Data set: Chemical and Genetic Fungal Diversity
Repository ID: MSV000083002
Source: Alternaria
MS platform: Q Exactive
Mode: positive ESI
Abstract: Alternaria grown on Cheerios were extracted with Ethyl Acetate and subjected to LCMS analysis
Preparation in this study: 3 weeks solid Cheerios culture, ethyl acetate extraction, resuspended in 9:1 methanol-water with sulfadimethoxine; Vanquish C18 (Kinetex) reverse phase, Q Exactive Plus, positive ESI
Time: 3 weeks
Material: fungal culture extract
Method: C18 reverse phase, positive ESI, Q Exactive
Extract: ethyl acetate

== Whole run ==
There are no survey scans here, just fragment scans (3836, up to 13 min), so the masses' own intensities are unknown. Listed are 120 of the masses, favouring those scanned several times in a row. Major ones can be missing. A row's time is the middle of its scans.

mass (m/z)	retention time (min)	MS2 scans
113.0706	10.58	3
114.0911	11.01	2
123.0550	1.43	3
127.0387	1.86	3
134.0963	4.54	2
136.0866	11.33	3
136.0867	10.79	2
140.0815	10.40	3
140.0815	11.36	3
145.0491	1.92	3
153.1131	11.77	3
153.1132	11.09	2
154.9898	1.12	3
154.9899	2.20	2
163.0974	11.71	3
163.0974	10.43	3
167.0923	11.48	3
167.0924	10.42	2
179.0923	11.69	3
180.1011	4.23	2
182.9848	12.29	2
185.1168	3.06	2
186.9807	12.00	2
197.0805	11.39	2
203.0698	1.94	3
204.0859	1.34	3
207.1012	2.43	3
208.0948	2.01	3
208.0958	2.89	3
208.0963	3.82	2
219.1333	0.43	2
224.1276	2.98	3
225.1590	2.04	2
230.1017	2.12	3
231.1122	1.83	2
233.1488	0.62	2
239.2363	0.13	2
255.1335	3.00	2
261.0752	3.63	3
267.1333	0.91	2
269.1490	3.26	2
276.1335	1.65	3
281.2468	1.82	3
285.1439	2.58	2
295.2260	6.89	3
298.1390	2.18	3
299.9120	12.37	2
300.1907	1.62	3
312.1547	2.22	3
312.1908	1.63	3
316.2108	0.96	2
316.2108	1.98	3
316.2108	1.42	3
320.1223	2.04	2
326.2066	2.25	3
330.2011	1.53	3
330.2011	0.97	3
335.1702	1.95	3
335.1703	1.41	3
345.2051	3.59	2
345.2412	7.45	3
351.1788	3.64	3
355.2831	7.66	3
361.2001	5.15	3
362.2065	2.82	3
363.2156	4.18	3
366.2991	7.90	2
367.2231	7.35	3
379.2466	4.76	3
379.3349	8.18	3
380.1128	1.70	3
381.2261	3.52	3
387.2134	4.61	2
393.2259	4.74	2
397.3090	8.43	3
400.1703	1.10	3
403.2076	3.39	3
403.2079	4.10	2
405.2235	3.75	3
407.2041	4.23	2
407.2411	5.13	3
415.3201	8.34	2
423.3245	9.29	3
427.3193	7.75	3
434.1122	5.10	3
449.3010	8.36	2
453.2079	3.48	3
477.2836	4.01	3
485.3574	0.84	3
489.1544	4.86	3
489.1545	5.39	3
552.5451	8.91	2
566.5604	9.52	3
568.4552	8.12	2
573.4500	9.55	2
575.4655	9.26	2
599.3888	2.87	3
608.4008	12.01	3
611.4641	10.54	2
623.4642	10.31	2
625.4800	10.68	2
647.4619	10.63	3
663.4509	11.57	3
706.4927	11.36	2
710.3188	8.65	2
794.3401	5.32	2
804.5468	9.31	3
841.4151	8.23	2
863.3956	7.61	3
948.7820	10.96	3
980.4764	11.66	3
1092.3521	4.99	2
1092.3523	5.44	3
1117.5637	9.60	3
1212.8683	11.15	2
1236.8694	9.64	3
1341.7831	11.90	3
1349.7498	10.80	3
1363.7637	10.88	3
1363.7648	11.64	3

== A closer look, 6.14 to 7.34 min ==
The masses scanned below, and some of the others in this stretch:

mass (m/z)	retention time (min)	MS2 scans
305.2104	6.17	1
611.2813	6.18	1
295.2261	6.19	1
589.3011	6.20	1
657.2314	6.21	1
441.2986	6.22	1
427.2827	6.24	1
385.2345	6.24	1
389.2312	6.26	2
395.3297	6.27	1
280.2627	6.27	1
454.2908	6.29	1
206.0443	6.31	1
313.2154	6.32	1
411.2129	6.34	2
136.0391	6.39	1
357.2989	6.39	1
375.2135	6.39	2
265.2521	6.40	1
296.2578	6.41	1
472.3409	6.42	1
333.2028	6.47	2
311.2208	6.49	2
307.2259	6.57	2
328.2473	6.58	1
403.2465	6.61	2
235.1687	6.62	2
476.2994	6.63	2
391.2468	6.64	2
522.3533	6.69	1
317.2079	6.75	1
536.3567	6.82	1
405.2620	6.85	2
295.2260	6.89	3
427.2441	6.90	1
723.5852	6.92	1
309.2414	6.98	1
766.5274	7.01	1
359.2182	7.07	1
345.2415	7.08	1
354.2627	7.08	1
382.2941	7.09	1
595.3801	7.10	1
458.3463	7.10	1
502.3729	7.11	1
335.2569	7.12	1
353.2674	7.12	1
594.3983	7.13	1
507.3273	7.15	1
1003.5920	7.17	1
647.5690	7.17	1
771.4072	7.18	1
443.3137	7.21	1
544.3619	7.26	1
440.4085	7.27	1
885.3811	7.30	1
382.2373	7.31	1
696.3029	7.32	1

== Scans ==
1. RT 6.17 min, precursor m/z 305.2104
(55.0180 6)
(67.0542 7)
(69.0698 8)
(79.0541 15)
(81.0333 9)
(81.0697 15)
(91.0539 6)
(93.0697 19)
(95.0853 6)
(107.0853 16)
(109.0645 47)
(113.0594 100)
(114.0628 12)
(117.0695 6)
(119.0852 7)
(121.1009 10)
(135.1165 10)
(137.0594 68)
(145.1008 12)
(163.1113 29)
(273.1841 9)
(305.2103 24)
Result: Composition C19H29O3+; not identified further.
Peak assignments:
- 55.0180 C3H3O+
- 67.0542 C5H7+
- 69.0698 C5H9+
- 79.0541 C6H7+
- 81.0333 C5H5O+
- 81.0697 C6H9+
- 91.0539 C7H7+
- 93.0697 C7H9+
- 95.0853 C7H11+
- 107.0853 C8H11+
- 109.0645 C7H9O+
- 113.0594 C6H9O2+
- 117.0695 C9H9+
- 119.0852 C9H11+
- 121.1009 C9H13+
- 135.1165 C10H15+
- 137.0594 C8H9O2+
- 145.1008 C11H13+
- 163.1113 C11H15O+
- 273.1841 C18H25O2+
- 305.2103 C19H29O3+ precursor

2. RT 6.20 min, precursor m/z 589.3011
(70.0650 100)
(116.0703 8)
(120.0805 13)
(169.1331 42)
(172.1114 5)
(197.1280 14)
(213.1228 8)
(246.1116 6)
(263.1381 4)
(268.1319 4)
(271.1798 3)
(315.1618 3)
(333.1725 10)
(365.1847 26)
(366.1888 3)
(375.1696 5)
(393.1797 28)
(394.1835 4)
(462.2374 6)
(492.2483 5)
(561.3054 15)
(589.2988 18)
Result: C33H41N4O6+; most likely C33H40N4O6 as [M+H]+. No structure assigned.
Peak assignments:
- 70.0650 C4H8N+
- 116.0703 C5H10NO2+
- 120.0805 C8H10N+
- 169.1331 C9H17N2O+
- 172.1114 C12H14N+
- 197.1280 C10H17N2O2+
- 213.1228 C10H17N2O3+
- 246.1116 C14H16NO3+
- 263.1381 C14H19N2O3+
- 268.1319 C17H18NO2+
- 333.1725 C22H23NO2+•
- 365.1847 C22H25N2O3+
- 375.1696 C23H23N2O3+
- 393.1797 C23H25N2O4+
- 462.2374 C27H32N3O4+
- 492.2483 C28H34N3O5+
- 561.3054 C32H41N4O5+
- 589.2988 C33H41N4O6+ precursor
Chance of each structure for C33H40N4O6 [M+H]+:
- CC(C)C1NC(=O)C2CCCN2C(=O)C(Cc2ccccc2)NC(=O)C(Cc2ccccc2)OC(=O)C2CCCN2C1=O (in silico) 0.21
- other 0.79

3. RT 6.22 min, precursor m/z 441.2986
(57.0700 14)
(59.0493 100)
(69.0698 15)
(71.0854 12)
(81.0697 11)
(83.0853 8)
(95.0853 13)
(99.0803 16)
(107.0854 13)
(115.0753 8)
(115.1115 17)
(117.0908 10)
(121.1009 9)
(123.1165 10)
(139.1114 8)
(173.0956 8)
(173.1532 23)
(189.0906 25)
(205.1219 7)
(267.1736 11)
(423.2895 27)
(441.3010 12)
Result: Composition C28H41O4+; not identified further.
Peak assignments:
- 57.0700 C4H9+
- 59.0493 C3H7O+
- 69.0698 C5H9+
- 71.0854 C5H11+
- 81.0697 C6H9+
- 83.0853 C6H11+
- 95.0853 C7H11+
- 99.0803 C6H11O+
- 107.0854 C8H11+
- 115.0753 C6H11O2+
- 115.1115 C7H15O+
- 117.0908 C6H13O2+
- 121.1009 C9H13+
- 123.1165 C9H15+
- 139.1114 C9H15O+
- 173.0956 C12H13O+
- 173.1532 C10H21O2+
- 189.0906 C12H13O2+
- 205.1219 C13H17O2+
- 267.1736 C19H23O+
- 423.2895 C28H39O3+
- 441.3010 C28H41O4+ precursor

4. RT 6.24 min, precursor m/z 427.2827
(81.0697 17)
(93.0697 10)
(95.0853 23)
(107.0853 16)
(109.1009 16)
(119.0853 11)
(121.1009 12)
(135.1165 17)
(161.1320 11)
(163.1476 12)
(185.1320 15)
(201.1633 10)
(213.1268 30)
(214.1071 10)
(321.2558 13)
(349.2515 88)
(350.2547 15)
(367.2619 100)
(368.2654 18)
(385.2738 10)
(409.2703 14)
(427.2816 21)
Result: Composition C27H39O4+; not identified further.
Peak assignments:
- 81.0697 C6H9+
- 93.0697 C7H9+
- 95.0853 C7H11+
- 107.0853 C8H11+
- 109.1009 C8H13+
- 119.0853 C9H11+
- 121.1009 C9H13+
- 135.1165 C10H15+
- 161.1320 C12H17+
- 163.1476 C12H19+
- 185.1320 C14H17+
- 201.1633 C15H21+
- 213.1268 C15H17O+
- 321.2558 C24H33+
- 349.2515 C25H33O+
- 367.2619 C25H35O2+
- 385.2738 C25H37O3+
- 427.2816 C27H39O4+ precursor

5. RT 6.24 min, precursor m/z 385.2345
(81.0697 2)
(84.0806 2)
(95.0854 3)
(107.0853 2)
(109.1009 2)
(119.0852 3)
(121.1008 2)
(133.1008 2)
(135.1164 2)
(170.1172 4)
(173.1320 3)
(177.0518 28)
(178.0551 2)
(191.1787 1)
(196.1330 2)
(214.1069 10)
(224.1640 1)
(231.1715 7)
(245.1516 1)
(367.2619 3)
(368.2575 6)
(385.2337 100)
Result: C22H34NaO4+; most likely C22H34O4 as [M+Na]+. No structure assigned.
Peak assignments:
- 81.0697 C6H9+
- 95.0854 C7H11+
- 107.0853 C8H11+
- 109.1009 C8H13+
- 119.0852 C9H11+
- 121.1008 C9H13+
- 133.1008 C10H13+
- 135.1164 C10H15+
- 173.1320 C13H17+
- 177.0518 C8H10NaO3+
- 191.1787 C14H23+
- 231.1715 C14H24NaO+
- 385.2337 C22H34NaO4+ precursor

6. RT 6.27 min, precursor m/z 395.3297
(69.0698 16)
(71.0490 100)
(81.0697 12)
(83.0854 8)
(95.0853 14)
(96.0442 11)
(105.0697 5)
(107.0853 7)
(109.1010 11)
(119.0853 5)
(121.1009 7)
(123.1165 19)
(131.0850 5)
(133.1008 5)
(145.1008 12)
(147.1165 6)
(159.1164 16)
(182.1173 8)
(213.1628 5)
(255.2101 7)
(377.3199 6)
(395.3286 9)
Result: Composition C28H43O+; not identified further.
Peak assignments:
- 69.0698 C5H9+
- 71.0490 C4H7O+
- 81.0697 C6H9+
- 83.0854 C6H11+
- 95.0853 C7H11+
- 105.0697 C8H9+
- 107.0853 C8H11+
- 109.1010 C8H13+
- 119.0853 C9H11+
- 121.1009 C9H13+
- 123.1165 C9H15+
- 131.0850 C10H11+
- 133.1008 C10H13+
- 145.1008 C11H13+
- 147.1165 C11H15+
- 159.1164 C12H15+
- 213.1628 C16H21+
- 255.2101 C19H27+
- 377.3199 C28H41+
- 395.3286 C28H43O+ precursor

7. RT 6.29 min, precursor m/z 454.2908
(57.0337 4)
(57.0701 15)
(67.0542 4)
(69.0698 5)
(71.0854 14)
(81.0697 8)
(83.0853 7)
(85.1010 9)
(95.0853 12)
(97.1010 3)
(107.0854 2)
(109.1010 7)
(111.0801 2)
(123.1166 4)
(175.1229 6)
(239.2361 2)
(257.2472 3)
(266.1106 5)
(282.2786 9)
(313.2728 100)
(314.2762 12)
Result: Lipid: LPE 16:0 (C21H44NO7P, [M+H]+). The spectrum gives chain length, not branching or attachment site.
Peak assignments:
- 57.0337 C3H5O+
- 57.0701 C4H9+
- 67.0542 C5H7+
- 69.0698 C5H9+
- 71.0854 C5H11+
- 81.0697 C6H9+
- 83.0853 C6H11+
- 85.1010 C6H13+
- 95.0853 C7H11+
- 109.1010 C8H13+
- 282.2786 C18H36NO+
- 313.2728 C19H37O3+

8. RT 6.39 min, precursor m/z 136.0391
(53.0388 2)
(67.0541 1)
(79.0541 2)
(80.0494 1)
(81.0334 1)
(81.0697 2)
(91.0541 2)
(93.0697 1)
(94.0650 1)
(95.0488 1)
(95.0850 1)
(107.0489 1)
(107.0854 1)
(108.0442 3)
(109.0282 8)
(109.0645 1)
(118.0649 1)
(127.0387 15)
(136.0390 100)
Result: Composition C7H6NO2+; not identified further.

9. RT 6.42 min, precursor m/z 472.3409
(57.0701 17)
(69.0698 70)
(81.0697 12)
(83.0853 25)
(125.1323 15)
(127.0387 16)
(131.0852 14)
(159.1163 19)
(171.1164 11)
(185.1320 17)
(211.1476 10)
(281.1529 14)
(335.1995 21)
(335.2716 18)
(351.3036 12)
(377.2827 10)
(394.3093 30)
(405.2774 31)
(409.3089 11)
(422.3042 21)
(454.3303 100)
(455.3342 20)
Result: Tentative composition C29H46NO4+.
Peak assignments:
- 57.0701 C4H9+
- 69.0698 C5H9+
- 81.0697 C6H9+
- 83.0853 C6H11+
- 125.1323 C9H17+
- 127.0387 C6H7O3+
- 131.0852 C10H11+
- 159.1163 C12H15+
- 171.1164 C13H15+
- 185.1320 C14H17+
- 211.1476 C16H19+
- 335.2716 C25H35+
- 351.3036 C26H39+
- 377.2827 C27H37O+
- 394.3093 C27H40NO+
- 405.2774 C28H37O2+
- 409.3089 C28H41O2+
- 422.3042 C28H40NO2+
- 454.3303 C29H44NO3+

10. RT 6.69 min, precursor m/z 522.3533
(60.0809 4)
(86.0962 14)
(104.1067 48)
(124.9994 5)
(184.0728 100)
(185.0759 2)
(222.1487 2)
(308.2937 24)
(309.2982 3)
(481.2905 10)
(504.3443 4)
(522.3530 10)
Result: Lipid: LPC 18:1 (C26H52NO7P, [M+H]+).
Peak assignments:
- 86.0962 C5H12N+
- 104.1067 C5H14NO+
- 124.9994 C2H6O4P+
- 184.0728 C5H15NO4P+
- 308.2937 C20H38NO+
- 522.3530 C26H53NO7P+ precursor

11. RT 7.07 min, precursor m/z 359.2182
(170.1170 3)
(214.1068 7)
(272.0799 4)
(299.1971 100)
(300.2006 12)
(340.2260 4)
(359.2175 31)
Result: C20H32NaO4+; most likely C20H32O4 as [M+Na]+. No structure assigned.
Peak assignments:
- 299.1971 C18H28NaO2+
- 359.2175 C20H32NaO4+ precursor
Chance of each structure for C20H32O4 [M+Na]+:
- 8-acetyloxyoctadeca-9,12,15-trienoic acid, CCC=CCC=CCC=CC(CCCCCCC(=O)O)OC(C)=O 0.15
- CC(=O)OC1(C)CCC2C3CCC(CC(=O)O)C(C)C3CCC21C 0.08
- 9-acetyloxyoctadeca-10,12,15-trienoic acid, CCC=CCC=CC=CC(CCCCCCCC(=O)O)OC(C)=O 0.08
- CC(=O)OC1CC(C)C2(CCCC(=O)O2)C2(C)CCCC(C)(C)C12 0.04
- other 0.65

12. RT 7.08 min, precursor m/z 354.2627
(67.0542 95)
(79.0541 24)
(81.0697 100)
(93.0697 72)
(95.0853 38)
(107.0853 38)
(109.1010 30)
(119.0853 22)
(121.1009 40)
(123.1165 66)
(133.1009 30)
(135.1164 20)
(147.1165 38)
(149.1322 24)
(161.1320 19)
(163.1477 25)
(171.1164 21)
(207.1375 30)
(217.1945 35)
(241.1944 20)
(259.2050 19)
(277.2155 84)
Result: Elutes with scan 11, and the two masses fit one molecule, C20H32O4, as [M+Na]+ there and [M+NH4]+ here. The ion is then C20H36NO4+.
Peak assignments:
- 67.0542 C5H7+
- 79.0541 C6H7+
- 81.0697 C6H9+
- 93.0697 C7H9+
- 95.0853 C7H11+
- 107.0853 C8H11+
- 109.1010 C8H13+
- 119.0853 C9H11+
- 121.1009 C9H13+
- 123.1165 C9H15+
- 133.1009 C10H13+
- 135.1164 C10H15+
- 147.1165 C11H15+
- 149.1322 C11H17+
- 161.1320 C12H17+
- 163.1477 C12H19+
- 171.1164 C13H15+
- 207.1375 C13H19O2+
- 217.1945 C16H25+
- 241.1944 C18H25+
- 259.2050 C18H27O+
- 277.2155 C18H29O2+

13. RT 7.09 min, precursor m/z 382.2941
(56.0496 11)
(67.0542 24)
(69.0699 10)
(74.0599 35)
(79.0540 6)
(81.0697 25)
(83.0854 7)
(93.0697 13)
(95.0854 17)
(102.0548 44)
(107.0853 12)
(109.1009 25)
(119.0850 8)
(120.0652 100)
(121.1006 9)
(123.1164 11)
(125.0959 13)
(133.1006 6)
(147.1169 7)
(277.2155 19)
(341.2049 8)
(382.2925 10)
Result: Composition C22H40NO4+; not identified further.
Peak assignments:
- 56.0496 C3H6N+
- 67.0542 C5H7+
- 69.0699 C5H9+
- 74.0599 C3H8NO+
- 79.0540 C6H7+
- 81.0697 C6H9+
- 83.0854 C6H11+
- 93.0697 C7H9+
- 95.0854 C7H11+
- 102.0548 C4H8NO2+
- 107.0853 C8H11+
- 109.1009 C8H13+
- 119.0850 C9H11+
- 120.0652 C4H10NO3+
- 121.1006 C9H13+
- 123.1164 C9H15+
- 125.0959 C8H13O+
- 133.1006 C10H13+
- 147.1169 C11H15+
- 277.2155 C18H29O2+
- 382.2925 C22H40NO4+ precursor

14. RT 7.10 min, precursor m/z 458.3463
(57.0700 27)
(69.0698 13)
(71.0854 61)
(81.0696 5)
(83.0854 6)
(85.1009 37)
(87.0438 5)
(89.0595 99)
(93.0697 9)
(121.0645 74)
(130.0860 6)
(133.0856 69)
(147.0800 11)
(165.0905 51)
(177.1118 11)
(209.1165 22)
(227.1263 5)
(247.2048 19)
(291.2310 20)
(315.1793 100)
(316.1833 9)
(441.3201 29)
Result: Composition C25H48NO6+; not identified further.
Peak assignments:
- 57.0700 C4H9+
- 69.0698 C5H9+
- 71.0854 C5H11+
- 81.0696 C6H9+
- 83.0854 C6H11+
- 85.1009 C6H13+
- 87.0438 C4H7O2+
- 93.0697 C7H9+
- 121.0645 C8H9O+
- 147.0800 C10H11O+
- 165.0905 C10H13O2+
- 209.1165 C12H17O3+
- 227.1263 C12H19O4+
- 247.2048 C17H27O+
- 315.1793 C16H27O6+
- 441.3201 C25H45O6+

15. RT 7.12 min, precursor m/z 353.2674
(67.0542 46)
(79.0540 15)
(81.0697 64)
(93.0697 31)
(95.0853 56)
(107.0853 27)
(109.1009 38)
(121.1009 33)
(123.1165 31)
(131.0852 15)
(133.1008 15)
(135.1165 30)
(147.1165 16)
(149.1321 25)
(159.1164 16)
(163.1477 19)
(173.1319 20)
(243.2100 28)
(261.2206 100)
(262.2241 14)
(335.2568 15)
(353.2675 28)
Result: [M+H]+ of MG 18:3, C21H36O4.
Peak assignments:
- 67.0542 C5H7+
- 79.0540 C6H7+
- 81.0697 C6H9+
- 93.0697 C7H9+
- 95.0853 C7H11+
- 107.0853 C8H11+
- 109.1009 C8H13+
- 121.1009 C9H13+
- 123.1165 C9H15+
- 131.0852 C10H11+
- 133.1008 C10H13+
- 135.1165 C10H15+
- 147.1165 C11H15+
- 149.1321 C11H17+
- 159.1164 C12H15+
- 163.1477 C12H19+
- 173.1319 C13H17+
- 243.2100 C18H27+
- 261.2206 C18H29O+
- 335.2568 C21H35O3+
- 353.2675 C21H37O4+ precursor

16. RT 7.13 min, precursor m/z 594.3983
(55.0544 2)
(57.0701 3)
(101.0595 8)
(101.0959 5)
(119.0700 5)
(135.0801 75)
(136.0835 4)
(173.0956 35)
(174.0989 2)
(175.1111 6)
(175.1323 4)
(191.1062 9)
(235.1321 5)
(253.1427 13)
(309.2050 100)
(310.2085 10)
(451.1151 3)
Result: C33H56NO8+; most likely C33H52O8 as [M+NH4]+. No structure assigned.
Peak assignments:
- 101.0595 C5H9O2+
- 101.0959 C6H13O+
- 119.0700 C5H11O3+
- 135.0801 C9H11O+
- 173.0956 C12H13O+
- 175.1111 C12H15O+
- 175.1323 C9H19O3+
- 191.1062 C12H15O2+
- 235.1321 C14H19O3+
- 253.1427 C14H21O4+
- 309.2050 C18H29O4+
Chance of each structure for C33H52O8 [M+NH4]+:
- CCCCOCCOCC(O)COc1ccc(C(C)(C)c2ccc(OCC(O)COCCOCCCC)cc2)cc1 (in silico) 0.21
- other 0.79

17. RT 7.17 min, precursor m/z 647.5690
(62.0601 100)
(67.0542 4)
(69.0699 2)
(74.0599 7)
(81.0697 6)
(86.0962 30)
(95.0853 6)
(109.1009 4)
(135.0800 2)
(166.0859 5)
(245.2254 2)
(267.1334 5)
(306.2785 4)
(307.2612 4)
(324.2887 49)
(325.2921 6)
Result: Composition C40H75N2O4+; not identified further.
Peak assignments:
- 62.0601 C2H8NO+
- 74.0599 C3H8NO+
- 81.0697 C6H9+
- 86.0962 C5H12N+
- 95.0853 C7H11+
- 109.1009 C8H13+
- 166.0859 C9H12NO2+
- 267.1334 C13H19N2O4+
- 306.2785 C20H36NO+
- 307.2612 C20H35O2+
- 324.2887 C20H38NO2+

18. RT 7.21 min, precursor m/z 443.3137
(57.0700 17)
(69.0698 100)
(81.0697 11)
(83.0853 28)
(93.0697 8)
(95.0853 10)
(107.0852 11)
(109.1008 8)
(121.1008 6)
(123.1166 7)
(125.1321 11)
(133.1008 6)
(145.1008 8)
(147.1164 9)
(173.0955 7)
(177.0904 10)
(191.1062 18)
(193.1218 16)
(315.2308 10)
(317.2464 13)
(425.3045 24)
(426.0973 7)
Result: Composition C28H43O4+; not identified further.
Peak assignments:
- 57.0700 C4H9+
- 69.0698 C5H9+
- 81.0697 C6H9+
- 83.0853 C6H11+
- 93.0697 C7H9+
- 95.0853 C7H11+
- 107.0852 C8H11+
- 109.1008 C8H13+
- 121.1008 C9H13+
- 123.1166 C9H15+
- 125.1321 C9H17+
- 133.1008 C10H13+
- 145.1008 C11H13+
- 147.1164 C11H15+
- 173.0955 C12H13O+
- 177.0904 C11H13O2+
- 191.1062 C12H15O2+
- 193.1218 C12H17O2+
- 315.2308 C21H31O2+
- 317.2464 C21H33O2+
- 425.3045 C28H41O3+

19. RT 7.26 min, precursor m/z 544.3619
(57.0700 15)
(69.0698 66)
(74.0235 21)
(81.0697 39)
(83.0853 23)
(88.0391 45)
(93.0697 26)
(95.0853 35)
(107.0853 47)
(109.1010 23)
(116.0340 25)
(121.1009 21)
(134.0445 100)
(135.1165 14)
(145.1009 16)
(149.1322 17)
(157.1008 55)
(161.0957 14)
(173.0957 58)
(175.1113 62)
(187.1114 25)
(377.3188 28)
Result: Composition C32H50NO6+; not identified further.
Peak assignments:
- 57.0700 C4H9+
- 69.0698 C5H9+
- 74.0235 C2H4NO2+
- 81.0697 C6H9+
- 83.0853 C6H11+
- 88.0391 C3H6NO2+
- 93.0697 C7H9+
- 95.0853 C7H11+
- 107.0853 C8H11+
- 109.1010 C8H13+
- 116.0340 C4H6NO3+
- 121.1009 C9H13+
- 134.0445 C4H8NO4+
- 135.1165 C10H15+
- 145.1009 C11H13+
- 149.1322 C11H17+
- 157.1008 C12H13+
- 161.0957 C11H13O+
- 173.0957 C12H13O+
- 175.1113 C12H15O+
- 187.1114 C13H15O+
- 377.3188 C28H41+

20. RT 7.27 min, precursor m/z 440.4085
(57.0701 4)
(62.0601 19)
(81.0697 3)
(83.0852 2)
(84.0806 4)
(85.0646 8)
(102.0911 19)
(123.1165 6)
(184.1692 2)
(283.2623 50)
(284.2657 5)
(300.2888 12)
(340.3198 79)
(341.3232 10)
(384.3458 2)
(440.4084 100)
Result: C27H54NO3+; most likely C27H53NO3 as [M+H]+. No structure assigned. Likely class: Fatty Acyls.
Peak assignments:
- 57.0701 C4H9+
- 62.0601 C2H8NO+
- 81.0697 C6H9+
- 84.0806 C5H10N+
- 85.0646 C5H9O+
- 102.0911 C5H12NO+
- 123.1165 C9H15+
- 283.2623 C18H35O2+
- 300.2888 C18H38NO2+
- 340.3198 C21H42NO2+
- 440.4084 C27H54NO3+ precursor
Chance of each structure for C27H53NO3 [M+H]+:
- CCCCCCCCCCCCCCCC(=O)OCCN1C(C)(C)CC(O)CC1(C)C (in silico) 0.20
- other 0.80

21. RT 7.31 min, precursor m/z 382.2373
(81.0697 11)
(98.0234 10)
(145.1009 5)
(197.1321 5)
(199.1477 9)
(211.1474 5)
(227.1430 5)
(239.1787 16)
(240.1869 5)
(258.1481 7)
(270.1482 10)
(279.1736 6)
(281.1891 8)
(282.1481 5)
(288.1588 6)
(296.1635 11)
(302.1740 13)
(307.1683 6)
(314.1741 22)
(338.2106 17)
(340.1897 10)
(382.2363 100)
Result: Composition C24H32NO3+; not identified further.
Peak assignments:
- 81.0697 C6H9+
- 98.0234 C4H4NO2+
- 145.1009 C11H13+
- 197.1321 C15H17+
- 199.1477 C15H19+
- 211.1474 C16H19+
- 227.1430 C16H19O+
- 239.1787 C18H23+
- 240.1869 C18H24+•
- 258.1481 C16H20NO2+
- 270.1482 C17H20NO2+
- 279.1736 C20H23O+
- 281.1891 C20H25O+
- 282.1481 C18H20NO2+
- 288.1588 C17H22NO3+
- 296.1635 C19H22NO2+
- 302.1740 C18H24NO3+
- 307.1683 C21H23O2+
- 314.1741 C19H24NO3+
- 338.2106 C22H28NO2+
- 340.1897 C21H26NO3+
- 382.2363 C24H32NO3+ precursor

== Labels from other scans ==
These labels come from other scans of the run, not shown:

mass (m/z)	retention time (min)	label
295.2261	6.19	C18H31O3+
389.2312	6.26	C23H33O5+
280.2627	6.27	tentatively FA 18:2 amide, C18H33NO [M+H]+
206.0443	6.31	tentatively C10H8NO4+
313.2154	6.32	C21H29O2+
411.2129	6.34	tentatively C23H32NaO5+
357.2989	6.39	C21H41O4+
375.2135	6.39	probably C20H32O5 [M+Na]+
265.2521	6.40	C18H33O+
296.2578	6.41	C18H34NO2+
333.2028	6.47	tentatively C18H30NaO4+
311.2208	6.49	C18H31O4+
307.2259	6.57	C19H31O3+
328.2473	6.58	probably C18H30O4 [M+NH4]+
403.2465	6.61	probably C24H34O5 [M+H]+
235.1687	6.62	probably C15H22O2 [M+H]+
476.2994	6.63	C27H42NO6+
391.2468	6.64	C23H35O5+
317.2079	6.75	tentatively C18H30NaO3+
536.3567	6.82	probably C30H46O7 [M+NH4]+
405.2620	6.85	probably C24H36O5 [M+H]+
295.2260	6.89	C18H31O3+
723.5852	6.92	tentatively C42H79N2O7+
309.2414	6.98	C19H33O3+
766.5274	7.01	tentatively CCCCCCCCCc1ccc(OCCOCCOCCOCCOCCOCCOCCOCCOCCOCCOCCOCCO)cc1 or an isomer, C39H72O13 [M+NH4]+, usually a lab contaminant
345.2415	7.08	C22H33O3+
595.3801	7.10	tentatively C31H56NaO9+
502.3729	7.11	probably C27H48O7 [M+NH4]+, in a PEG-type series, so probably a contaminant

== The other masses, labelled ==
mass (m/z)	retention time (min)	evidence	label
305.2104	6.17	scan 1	C19H29O3+
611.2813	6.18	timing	probably [M+Na]+ of the molecule that gives 589.3011 (C33H40N4O6)
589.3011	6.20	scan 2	probably C33H40N4O6 [M+H]+
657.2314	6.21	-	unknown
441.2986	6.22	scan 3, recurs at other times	C28H41O4+ (perhaps background, or a peak's tail)
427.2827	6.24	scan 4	C27H39O4+
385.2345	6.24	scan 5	probably C22H34O4 [M+Na]+
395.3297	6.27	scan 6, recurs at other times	C28H43O+ (perhaps background, or a peak's tail)
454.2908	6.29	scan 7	LPE 16:0, C21H44NO7P [M+H]+
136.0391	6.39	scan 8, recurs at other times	probably C7H6NO2+ (perhaps background, or a peak's tail)
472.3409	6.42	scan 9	tentatively C29H46NO4+
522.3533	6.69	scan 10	LPC 18:1, C26H52NO7P [M+H]+
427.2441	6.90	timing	probably [M+Na]+ of the molecule that gives 405.2620 (C24H36O5)
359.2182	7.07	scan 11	probably C20H32O4 [M+Na]+
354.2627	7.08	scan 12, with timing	probably [M+NH4]+ of the molecule that gives 359.2182 (C20H32O4)
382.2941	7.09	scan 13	C22H40NO4+
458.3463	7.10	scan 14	C25H48NO6+, in a PEG-type series, so probably a contaminant
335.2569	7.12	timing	probably [M+H-H2O]+ of the molecule that gives 353.2674 (MG 18:3)
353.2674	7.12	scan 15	MG 18:3, C21H36O4 [M+H]+
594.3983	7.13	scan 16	probably C33H52O8 [M+NH4]+
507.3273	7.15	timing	probably [M+Na]+ of the molecule that gives 502.3729 (C27H48O7), in a PEG-type series, so probably a contaminant
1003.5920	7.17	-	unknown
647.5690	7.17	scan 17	C40H75N2O4+
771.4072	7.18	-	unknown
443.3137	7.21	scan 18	C28H43O4+
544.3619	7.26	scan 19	C32H50NO6+
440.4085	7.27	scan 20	probably C27H53NO3 [M+H]+
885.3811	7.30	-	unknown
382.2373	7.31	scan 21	C24H32NO3+
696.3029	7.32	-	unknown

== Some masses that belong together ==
- At 6.20 min, 2 masses probably come from one molecule, C33H40N4O6: 589.3011 [M+H]+ and 611.2813 [M+Na]+.
- At 6.85 min, 2 masses probably come from one molecule, C24H36O5: 405.2620 [M+H]+ and 427.2441 [M+Na]+.
- At 7.07 min, 2 masses probably come from one molecule, C20H32O4: 359.2182 [M+Na]+ and 354.2627 [M+NH4]+.
- At 7.11 min, 2 masses probably come from one molecule, C27H48O7, in a PEG-type series, so probably a contaminant: 502.3729 [M+NH4]+ and 507.3273 [M+Na]+.
- At 7.12 min, 2 masses probably come from one molecule, MG 18:3 (C21H36O4): 353.2674 [M+H]+ and 335.2569 [M+H-H2O]+.